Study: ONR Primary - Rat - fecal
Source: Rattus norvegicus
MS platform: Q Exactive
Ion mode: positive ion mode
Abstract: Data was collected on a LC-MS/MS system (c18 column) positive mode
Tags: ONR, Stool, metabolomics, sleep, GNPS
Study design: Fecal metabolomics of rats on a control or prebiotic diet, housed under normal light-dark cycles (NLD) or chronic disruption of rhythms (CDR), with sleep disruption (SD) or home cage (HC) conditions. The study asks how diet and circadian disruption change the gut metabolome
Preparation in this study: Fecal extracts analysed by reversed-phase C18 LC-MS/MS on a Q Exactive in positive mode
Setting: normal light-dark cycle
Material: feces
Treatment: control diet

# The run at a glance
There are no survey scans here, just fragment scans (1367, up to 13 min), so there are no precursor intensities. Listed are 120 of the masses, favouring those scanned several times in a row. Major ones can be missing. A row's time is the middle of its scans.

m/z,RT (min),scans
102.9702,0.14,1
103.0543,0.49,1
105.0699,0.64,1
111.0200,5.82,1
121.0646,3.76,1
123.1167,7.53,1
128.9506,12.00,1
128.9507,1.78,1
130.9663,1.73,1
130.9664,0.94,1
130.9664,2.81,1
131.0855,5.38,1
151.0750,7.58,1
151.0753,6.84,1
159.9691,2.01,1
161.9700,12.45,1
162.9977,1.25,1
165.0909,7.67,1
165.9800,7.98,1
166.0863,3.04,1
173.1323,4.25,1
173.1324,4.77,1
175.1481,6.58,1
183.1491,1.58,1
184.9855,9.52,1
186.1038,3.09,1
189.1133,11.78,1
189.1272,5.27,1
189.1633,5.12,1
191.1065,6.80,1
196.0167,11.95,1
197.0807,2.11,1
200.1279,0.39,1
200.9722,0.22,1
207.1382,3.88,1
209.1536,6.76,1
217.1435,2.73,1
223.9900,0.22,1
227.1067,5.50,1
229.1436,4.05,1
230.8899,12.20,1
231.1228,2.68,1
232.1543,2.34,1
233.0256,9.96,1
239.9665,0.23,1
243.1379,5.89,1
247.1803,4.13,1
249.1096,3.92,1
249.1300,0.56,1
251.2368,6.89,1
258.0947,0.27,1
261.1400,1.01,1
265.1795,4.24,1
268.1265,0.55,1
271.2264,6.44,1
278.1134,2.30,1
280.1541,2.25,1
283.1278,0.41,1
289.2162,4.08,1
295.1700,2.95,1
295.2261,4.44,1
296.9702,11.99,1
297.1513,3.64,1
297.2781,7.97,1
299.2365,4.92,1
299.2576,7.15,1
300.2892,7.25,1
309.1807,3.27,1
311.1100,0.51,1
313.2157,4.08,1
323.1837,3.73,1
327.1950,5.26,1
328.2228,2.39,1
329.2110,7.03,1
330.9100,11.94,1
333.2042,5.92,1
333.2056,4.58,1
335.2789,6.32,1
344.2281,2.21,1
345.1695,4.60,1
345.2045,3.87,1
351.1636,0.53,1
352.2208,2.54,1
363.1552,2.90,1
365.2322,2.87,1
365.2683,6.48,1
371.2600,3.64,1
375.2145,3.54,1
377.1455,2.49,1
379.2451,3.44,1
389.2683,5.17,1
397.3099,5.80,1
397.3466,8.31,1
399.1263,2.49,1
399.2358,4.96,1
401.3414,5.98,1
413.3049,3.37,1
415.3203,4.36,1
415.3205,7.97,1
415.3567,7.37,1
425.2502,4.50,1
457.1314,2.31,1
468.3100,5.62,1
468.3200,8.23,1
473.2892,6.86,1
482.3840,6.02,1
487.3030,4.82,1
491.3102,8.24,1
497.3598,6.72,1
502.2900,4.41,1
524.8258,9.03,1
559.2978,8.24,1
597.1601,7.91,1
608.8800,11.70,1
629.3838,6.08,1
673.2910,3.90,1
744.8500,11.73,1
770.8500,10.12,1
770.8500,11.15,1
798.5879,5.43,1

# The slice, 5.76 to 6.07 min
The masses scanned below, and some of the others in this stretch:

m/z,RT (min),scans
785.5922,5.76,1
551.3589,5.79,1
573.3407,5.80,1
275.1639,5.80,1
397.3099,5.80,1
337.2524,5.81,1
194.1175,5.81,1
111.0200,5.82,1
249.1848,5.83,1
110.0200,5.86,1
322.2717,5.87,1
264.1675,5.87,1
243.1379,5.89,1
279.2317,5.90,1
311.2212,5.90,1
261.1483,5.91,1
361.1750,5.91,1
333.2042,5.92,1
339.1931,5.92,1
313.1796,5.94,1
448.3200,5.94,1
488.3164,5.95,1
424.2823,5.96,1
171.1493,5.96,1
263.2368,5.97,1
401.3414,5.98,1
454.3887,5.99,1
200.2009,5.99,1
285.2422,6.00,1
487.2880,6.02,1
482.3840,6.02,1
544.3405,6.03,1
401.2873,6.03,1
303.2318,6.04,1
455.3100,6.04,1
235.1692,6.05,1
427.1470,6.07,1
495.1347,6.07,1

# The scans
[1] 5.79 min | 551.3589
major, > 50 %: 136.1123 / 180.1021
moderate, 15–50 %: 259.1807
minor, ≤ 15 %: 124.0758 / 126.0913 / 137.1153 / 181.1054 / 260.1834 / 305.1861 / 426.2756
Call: Low-mass fragments fit 136.1123 C9H14N+, 124.0758 C7H10NO+. Formula candidates: C32H47N4O4+ 0.23. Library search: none.

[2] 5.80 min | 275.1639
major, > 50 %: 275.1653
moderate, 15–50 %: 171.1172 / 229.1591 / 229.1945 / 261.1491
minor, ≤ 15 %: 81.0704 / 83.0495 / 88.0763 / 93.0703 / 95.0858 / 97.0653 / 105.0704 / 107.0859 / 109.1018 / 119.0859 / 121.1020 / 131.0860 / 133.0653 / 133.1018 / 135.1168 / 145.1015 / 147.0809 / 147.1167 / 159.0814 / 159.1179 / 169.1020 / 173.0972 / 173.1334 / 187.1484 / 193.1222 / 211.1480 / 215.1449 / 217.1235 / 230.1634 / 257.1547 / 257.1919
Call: [M+H]+ of C17H22O3; a weak lead is CC12CCCC3(OC1=O)C2CC=C1CC(=O)CCC13C or something close to it.
Structure candidates for C17H22O3 [M+H]+, most likely first:
  CC12CCCC3(OC1=O)C2CC=C1CC(=O)CCC13C (10%)
  CC1(C(=O)O)CCCC2(C)C3=CC(=O)CCC3=CCC12 (7%)
  CC12CCC(=O)C=C1CCC1C2=CCCC1(C)C(=O)O (6%)
  CC1C(=O)CCC2(C)C1=CCC1(C(=O)O)CCCC=C21 (5%)
  none of these (72%)
Fragment ions:
  275.1653: precursor
  261.1491: C16H21O3+
  257.1547: C17H21O2+
  229.1591: C16H21O+
  217.1235: C14H17O2+
  211.1480: C16H19+
  193.1222: C12H17O2+
  187.1484: C14H19+
  173.1334: C13H17+
  173.0972: C12H13O+
  171.1172: C13H15+
  169.1020: C13H13+
  159.1179: C12H15+
  159.0814: C11H11O+
  147.1167: C11H15+
  147.0809: C10H11O+
  145.1015: C11H13+
  135.1168: C10H15+
  133.1018: C10H13+
  133.0653: C9H9O+
  131.0860: C10H11+
  121.1020: C9H13+
  119.0859: C9H11+
  109.1018: C8H13+
  107.0859: C8H11+
  105.0704: C8H9+
  97.0653: C6H9O+
  95.0858: C7H11+
  93.0703: C7H9+
  83.0495: C5H7O+
  81.0704: C6H9+

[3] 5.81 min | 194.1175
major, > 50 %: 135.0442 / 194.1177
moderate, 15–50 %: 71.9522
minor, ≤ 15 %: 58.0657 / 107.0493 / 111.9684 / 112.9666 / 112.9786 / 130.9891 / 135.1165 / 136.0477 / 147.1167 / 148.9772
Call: Ion C11H16NO2+, likely [M]+ of C11H16NO2; structure open.
Structure candidates for C11H16NO2 [M]+, most likely first:
  (4-carboxyphenyl)methyl-trimethylazanium, C[N+](C)(C)Cc1ccc(C(=O)O)cc1 (48%)
  (3-carboxyphenyl)methyl-trimethylazanium, C[N+](C)(C)Cc1cccc(C(=O)O)c1 (3%)
  none of these (49%)
Fragment ions:
  194.1177: precursor
  135.0442: C8H7O2+
  58.0657: C3H8N+

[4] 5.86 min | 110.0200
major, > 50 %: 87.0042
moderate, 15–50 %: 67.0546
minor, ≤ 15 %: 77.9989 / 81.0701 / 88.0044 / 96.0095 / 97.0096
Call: No confident formula. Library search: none.

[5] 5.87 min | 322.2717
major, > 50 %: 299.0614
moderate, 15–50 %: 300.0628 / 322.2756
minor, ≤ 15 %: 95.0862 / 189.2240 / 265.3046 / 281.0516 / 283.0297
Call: Likely siloxane background ion.

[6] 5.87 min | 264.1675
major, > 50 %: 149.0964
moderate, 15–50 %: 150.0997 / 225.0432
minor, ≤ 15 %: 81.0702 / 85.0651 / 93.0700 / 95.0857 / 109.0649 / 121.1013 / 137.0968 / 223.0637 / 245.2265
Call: Best ion formula, uncertain: C16H23O3+. What was isolated is the M+1 isotope of that ion.

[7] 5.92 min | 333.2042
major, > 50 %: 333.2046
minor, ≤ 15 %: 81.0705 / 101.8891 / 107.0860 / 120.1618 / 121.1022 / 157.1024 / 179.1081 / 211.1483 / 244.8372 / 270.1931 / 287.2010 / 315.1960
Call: Best ion formula, uncertain: C20H29O4+. A better scan would help confirm this.
Fragment ions:
  333.2046: precursor
  315.1960: C20H27O3+
  287.2010: C19H27O2+
  211.1483: C16H19+
  121.1022: C9H13+
  107.0860: C8H11+
  81.0705: C6H9+

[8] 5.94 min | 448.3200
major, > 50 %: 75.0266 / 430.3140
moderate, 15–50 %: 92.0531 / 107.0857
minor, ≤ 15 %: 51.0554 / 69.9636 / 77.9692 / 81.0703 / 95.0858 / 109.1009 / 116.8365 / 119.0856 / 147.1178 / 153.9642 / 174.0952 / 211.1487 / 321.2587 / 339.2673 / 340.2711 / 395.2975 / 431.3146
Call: Low-mass fragments fit 119.0856 C9H11+, 109.1009 C8H13+, 107.0857 C8H11+, 95.0858 C7H11+, 81.0703 C6H9+. No confident formula. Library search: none.

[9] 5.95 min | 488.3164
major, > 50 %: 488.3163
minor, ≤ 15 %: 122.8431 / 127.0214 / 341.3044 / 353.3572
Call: Ion C27H47NNaO3S+, likely [M+Na]+ of C27H47NO3S; structure open. Likely class: Steroids and steroid derivatives. Another ion of the same compound would help confirm this.
Fragment ions:
  488.3163: precursor
  341.3044: C21H41O3+
  127.0214: C6H7OS+

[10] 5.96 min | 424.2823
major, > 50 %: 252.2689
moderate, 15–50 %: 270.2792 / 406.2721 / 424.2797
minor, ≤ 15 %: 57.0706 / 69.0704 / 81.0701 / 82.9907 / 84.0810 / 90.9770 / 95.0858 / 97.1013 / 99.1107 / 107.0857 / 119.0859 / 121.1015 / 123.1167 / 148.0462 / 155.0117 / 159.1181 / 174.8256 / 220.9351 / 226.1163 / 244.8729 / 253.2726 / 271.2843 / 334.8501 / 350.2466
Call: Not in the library, but it fragments like LPE O-16:1 offset by -14.0157 = -CH2. Likely C20H42NO6P, observed as [M+H]+. Reads as one CH2 fewer (demethylated form or lower homolog). The scaffold is a hypothesis.
Fragment ions:
  424.2797: precursor
  406.2721: C20H41NO5P+
  350.2466: C17H37NO4P+
  270.2792: C17H36NO+
  252.2689: C17H34N+
  97.1013: C7H13+
  95.0858: C7H11+
  84.0810: C5H10N+
  81.0701: C6H9+
  69.0704: C5H9+

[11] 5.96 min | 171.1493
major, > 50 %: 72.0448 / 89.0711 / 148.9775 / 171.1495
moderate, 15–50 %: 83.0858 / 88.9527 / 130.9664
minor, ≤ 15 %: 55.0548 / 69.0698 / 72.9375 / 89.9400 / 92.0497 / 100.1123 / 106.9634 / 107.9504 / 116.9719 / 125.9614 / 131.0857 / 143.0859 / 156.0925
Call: The ion is C9H19N2O+.

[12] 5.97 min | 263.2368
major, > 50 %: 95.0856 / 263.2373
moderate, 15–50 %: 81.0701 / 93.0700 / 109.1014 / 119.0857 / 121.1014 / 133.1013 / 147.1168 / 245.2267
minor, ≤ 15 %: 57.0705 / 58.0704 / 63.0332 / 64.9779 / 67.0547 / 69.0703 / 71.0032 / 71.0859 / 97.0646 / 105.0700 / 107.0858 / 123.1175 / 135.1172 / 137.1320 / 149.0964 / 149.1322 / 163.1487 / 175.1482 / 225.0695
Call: The ion is C18H31O+. Likely class: Fatty Acyls.
Fragment ions:
  263.2373: precursor
  245.2267: C18H29+
  175.1482: C13H19+
  163.1487: C12H19+
  149.1322: C11H17+
  149.0964: C10H13O+
  147.1168: C11H15+
  137.1320: C10H17+
  135.1172: C10H15+
  133.1013: C10H13+
  123.1175: C9H15+
  121.1014: C9H13+
  119.0857: C9H11+
  109.1014: C8H13+
  107.0858: C8H11+
  105.0700: C8H9+
  97.0646: C6H9O+
  95.0856: C7H11+
  93.0700: C7H9+
  81.0701: C6H9+
  71.0859: C5H11+
  69.0703: C5H9+
  67.0547: C5H7+
  57.0705: C4H9+

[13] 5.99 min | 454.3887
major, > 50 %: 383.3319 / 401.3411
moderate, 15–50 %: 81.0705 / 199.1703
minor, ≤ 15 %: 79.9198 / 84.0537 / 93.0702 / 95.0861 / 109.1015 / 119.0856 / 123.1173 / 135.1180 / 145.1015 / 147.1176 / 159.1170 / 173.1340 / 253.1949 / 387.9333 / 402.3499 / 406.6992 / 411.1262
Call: [M+NH4]+ of C27H48O4; probably 5beta-cholestane-3alpha,7alpha,12alpha,26-tetrol, CC(CO)CCCC(C)C1CCC2C3C(O)CC4CC(O)CCC4(C)C3CC(O)C12C or a near isomer. Likely class: Steroids and steroid derivatives.
Structure candidates for C27H48O4 [M+NH4]+, most likely first:
  5beta-cholestane-3alpha,7alpha,12alpha,26-tetrol, CC(CO)CCCC(C)C1CCC2C3C(O)CC4CC(O)CCC4(C)C3CC(O)C12C (40%)
  5beta-Cholestane-3alpha,7alpha,12alpha,23-tetrol, CC(C)CC(O)CC(C)C1CCC2C3C(O)CC4CC(O)CCC4(C)C3CC(O)C12C (5%)
  Cholestane-3,7,12,25-tetrol, CC(CCCC(C)(C)O)C1CCC2C3C(O)CC4CC(O)CCC4(C)C3CC(O)C12C (4%)
  5alpha-Cholestane-3alpha,7alpha,16alpha,26-tetrol, CC(CO)CCCC(C)C1C(O)CC2C3C(O)CC4CC(O)CCC4(C)C3CCC21C (4%)
  5beta-cholestane-3alpha,7alpha,12alpha,24-tetrol, CC(C)C(O)CCC(C)C1CCC2C3C(O)CC4CC(O)CCC4(C)C3CC(O)C12C (3%)
  none of these (44%)
Fragment ions:
  401.3411: C27H45O2+
  383.3319: C27H43O+
  199.1703: C12H23O2+
  159.1170: C12H15+
  147.1176: C11H15+
  145.1015: C11H13+
  123.1173: C9H15+
  119.0856: C9H11+
  109.1015: C8H13+
  95.0861: C7H11+
  93.0702: C7H9+
  81.0705: C6H9+

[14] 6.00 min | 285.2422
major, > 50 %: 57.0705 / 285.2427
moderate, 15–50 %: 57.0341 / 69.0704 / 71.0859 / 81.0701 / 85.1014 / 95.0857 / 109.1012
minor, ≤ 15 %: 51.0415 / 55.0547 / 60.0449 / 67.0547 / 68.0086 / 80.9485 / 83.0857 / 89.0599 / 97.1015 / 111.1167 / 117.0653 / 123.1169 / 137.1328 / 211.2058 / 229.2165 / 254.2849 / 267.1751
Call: The ion is C17H33O3+. Likely class: Glycerolipids.
Fragment ions:
  285.2427: precursor
  229.2165: C14H29O2+
  211.2058: C14H27O+
  137.1328: C10H17+
  123.1169: C9H15+
  111.1167: C8H15+
  109.1012: C8H13+
  97.1015: C7H13+
  95.0857: C7H11+
  85.1014: C6H13+
  83.0857: C6H11+
  81.0701: C6H9+
  71.0859: C5H11+
  69.0704: C5H9+
  67.0547: C5H7+
  57.0705: C4H9+
  57.0341: C3H5O+
  55.0547: C4H7+

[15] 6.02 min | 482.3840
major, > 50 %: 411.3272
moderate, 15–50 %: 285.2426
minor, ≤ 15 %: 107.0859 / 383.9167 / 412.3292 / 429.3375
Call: [M+NH4]+ of C28H48O5; a weak lead is CC(CCCC(C)C1CCC2C3C(O)CC4CC(O)CCC4(C)C3CC(O)C12C)CC(=O)O or something close to it. Likely class: Steroids and steroid derivatives.
Fragment ions:
  429.3375: C28H45O3+
  411.3272: C28H43O2+
  285.2426: C17H33O3+
  107.0859: C8H11+

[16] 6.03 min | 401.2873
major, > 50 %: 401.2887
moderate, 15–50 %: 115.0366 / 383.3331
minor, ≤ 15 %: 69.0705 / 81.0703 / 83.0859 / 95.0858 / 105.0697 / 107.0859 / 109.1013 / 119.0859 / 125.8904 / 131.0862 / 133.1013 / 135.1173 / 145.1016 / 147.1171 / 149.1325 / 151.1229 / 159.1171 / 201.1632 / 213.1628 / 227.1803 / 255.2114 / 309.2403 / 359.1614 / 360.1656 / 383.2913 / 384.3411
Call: Ion C20H42NaO6+, likely [M+Na]+ of C20H42O6; structure open. A better scan would help confirm this.
Fragment ions:
  401.2887: precursor
  309.2403: C17H34NaO3+
  201.1632: C15H21+
  159.1171: C12H15+
  149.1325: C11H17+
  147.1171: C11H15+
  145.1016: C11H13+
  135.1173: C10H15+
  133.1013: C10H13+
  131.0862: C10H11+
  119.0859: C9H11+
  115.0366: C3H8NaO3+
  109.1013: C8H13+
  107.0859: C8H11+
  105.0697: C8H9+
  95.0858: C7H11+
  83.0859: C6H11+
  81.0703: C6H9+
  69.0705: C5H9+

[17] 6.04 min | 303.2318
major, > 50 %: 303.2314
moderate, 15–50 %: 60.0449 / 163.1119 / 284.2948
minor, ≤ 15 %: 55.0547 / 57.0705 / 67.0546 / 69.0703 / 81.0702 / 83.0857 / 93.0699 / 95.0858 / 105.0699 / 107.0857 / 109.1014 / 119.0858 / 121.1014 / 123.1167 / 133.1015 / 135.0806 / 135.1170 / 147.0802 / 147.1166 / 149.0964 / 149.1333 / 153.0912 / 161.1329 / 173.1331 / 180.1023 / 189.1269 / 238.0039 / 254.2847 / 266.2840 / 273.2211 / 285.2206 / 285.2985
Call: Best ion formula, uncertain: C20H31O2+.
Fragment ions:
  303.2314: precursor
  285.2206: C20H29O+
  273.2211: C19H29O+
  189.1269: C13H17O+
  173.1331: C13H17+
  163.1119: C11H15O+
  161.1329: C12H17+
  153.0912: C9H13O2+
  149.1333: C11H17+
  149.0964: C10H13O+
  147.1166: C11H15+
  147.0802: C10H11O+
  135.1170: C10H15+
  135.0806: C9H11O+
  133.1015: C10H13+
  123.1167: C9H15+
  121.1014: C9H13+
  119.0858: C9H11+
  109.1014: C8H13+
  107.0857: C8H11+
  105.0699: C8H9+
  95.0858: C7H11+
  93.0699: C7H9+
  83.0857: C6H11+
  81.0702: C6H9+
  69.0703: C5H9+
  67.0546: C5H7+
  57.0705: C4H9+
  55.0547: C4H7+

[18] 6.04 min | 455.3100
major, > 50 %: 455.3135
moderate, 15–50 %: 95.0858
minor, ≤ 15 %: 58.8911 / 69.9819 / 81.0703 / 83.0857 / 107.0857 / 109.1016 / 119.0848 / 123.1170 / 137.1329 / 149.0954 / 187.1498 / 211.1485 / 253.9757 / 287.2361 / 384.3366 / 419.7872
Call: Low-mass fragments fit 137.1329 C10H17+, 123.1170 C9H15+, 109.1016 C8H13+, 107.0857 C8H11+, 95.0858 C7H11+, 83.0857 C6H11+, 81.0703 C6H9+. No confident formula. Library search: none.

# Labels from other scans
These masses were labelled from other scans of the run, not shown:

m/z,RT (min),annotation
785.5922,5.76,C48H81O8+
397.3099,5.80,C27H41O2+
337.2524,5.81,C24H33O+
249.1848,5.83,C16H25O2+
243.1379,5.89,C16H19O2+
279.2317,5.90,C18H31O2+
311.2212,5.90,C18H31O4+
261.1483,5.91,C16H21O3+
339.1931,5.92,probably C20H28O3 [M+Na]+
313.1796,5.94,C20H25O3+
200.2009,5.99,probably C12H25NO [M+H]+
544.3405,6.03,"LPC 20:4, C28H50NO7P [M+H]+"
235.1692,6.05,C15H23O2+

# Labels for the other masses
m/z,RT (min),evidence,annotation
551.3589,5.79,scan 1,unknown
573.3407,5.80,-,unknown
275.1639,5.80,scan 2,"tentatively CC12CCCC3(OC1=O)C2CC=C1CC(=O)CCC13C or an isomer, C17H22O3 [M+H]+"
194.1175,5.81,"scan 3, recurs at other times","probably C11H16NO2 [M]+ (perhaps background, or a peak's tail)"
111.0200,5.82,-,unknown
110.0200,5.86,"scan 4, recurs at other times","unknown (perhaps background, or a peak's tail)"
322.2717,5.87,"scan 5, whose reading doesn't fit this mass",unknown
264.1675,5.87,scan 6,perhaps an isotope peak of C16H23O3+
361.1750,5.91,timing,probably [M+2Na-H]+ of the molecule that gives 339.1931 (C20H28O3)
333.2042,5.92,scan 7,tentatively C20H29O4+
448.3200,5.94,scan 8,unknown
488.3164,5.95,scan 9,probably C27H47NO3S [M+Na]+
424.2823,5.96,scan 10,probably C20H42NO6P [M+H]+
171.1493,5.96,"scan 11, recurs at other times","probably C9H19N2O+ (perhaps background, or a peak's tail)"
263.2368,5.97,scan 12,C18H31O+
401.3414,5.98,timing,probably [M+H-2H2O]+ of the molecule that gives 454.3887 (C27H48O4)
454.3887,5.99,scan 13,"likely 5beta-cholestane-3alpha,7alpha,12alpha,26-tetrol or an isomer, C27H48O4 [M+NH4]+"
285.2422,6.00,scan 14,C17H33O3+
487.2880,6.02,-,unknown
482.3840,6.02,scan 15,"tentatively CC(CCCC(C)C1CCC2C3C(O)CC4CC(O)CCC4(C)C3CC(O)C12C)CC(=O)O or an isomer, C28H48O5 [M+NH4]+"
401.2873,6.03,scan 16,probably C20H42O6 [M+Na]+
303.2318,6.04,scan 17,tentatively C20H31O2+
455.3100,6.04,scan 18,unknown
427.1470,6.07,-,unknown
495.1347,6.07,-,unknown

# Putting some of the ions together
- At 5.92 min, 2 masses probably come from one molecule, C20H28O3: 339.1931 [M+Na]+ and 361.1750 [M+2Na-H]+.
- At 5.99 min, 2 masses probably come from one molecule, likely 5beta-cholestane-3alpha,7alpha,12alpha,26-tetrol or an isomer (C27H48O4): 454.3887 [M+NH4]+ and 401.3414 [M+H-2H2O]+.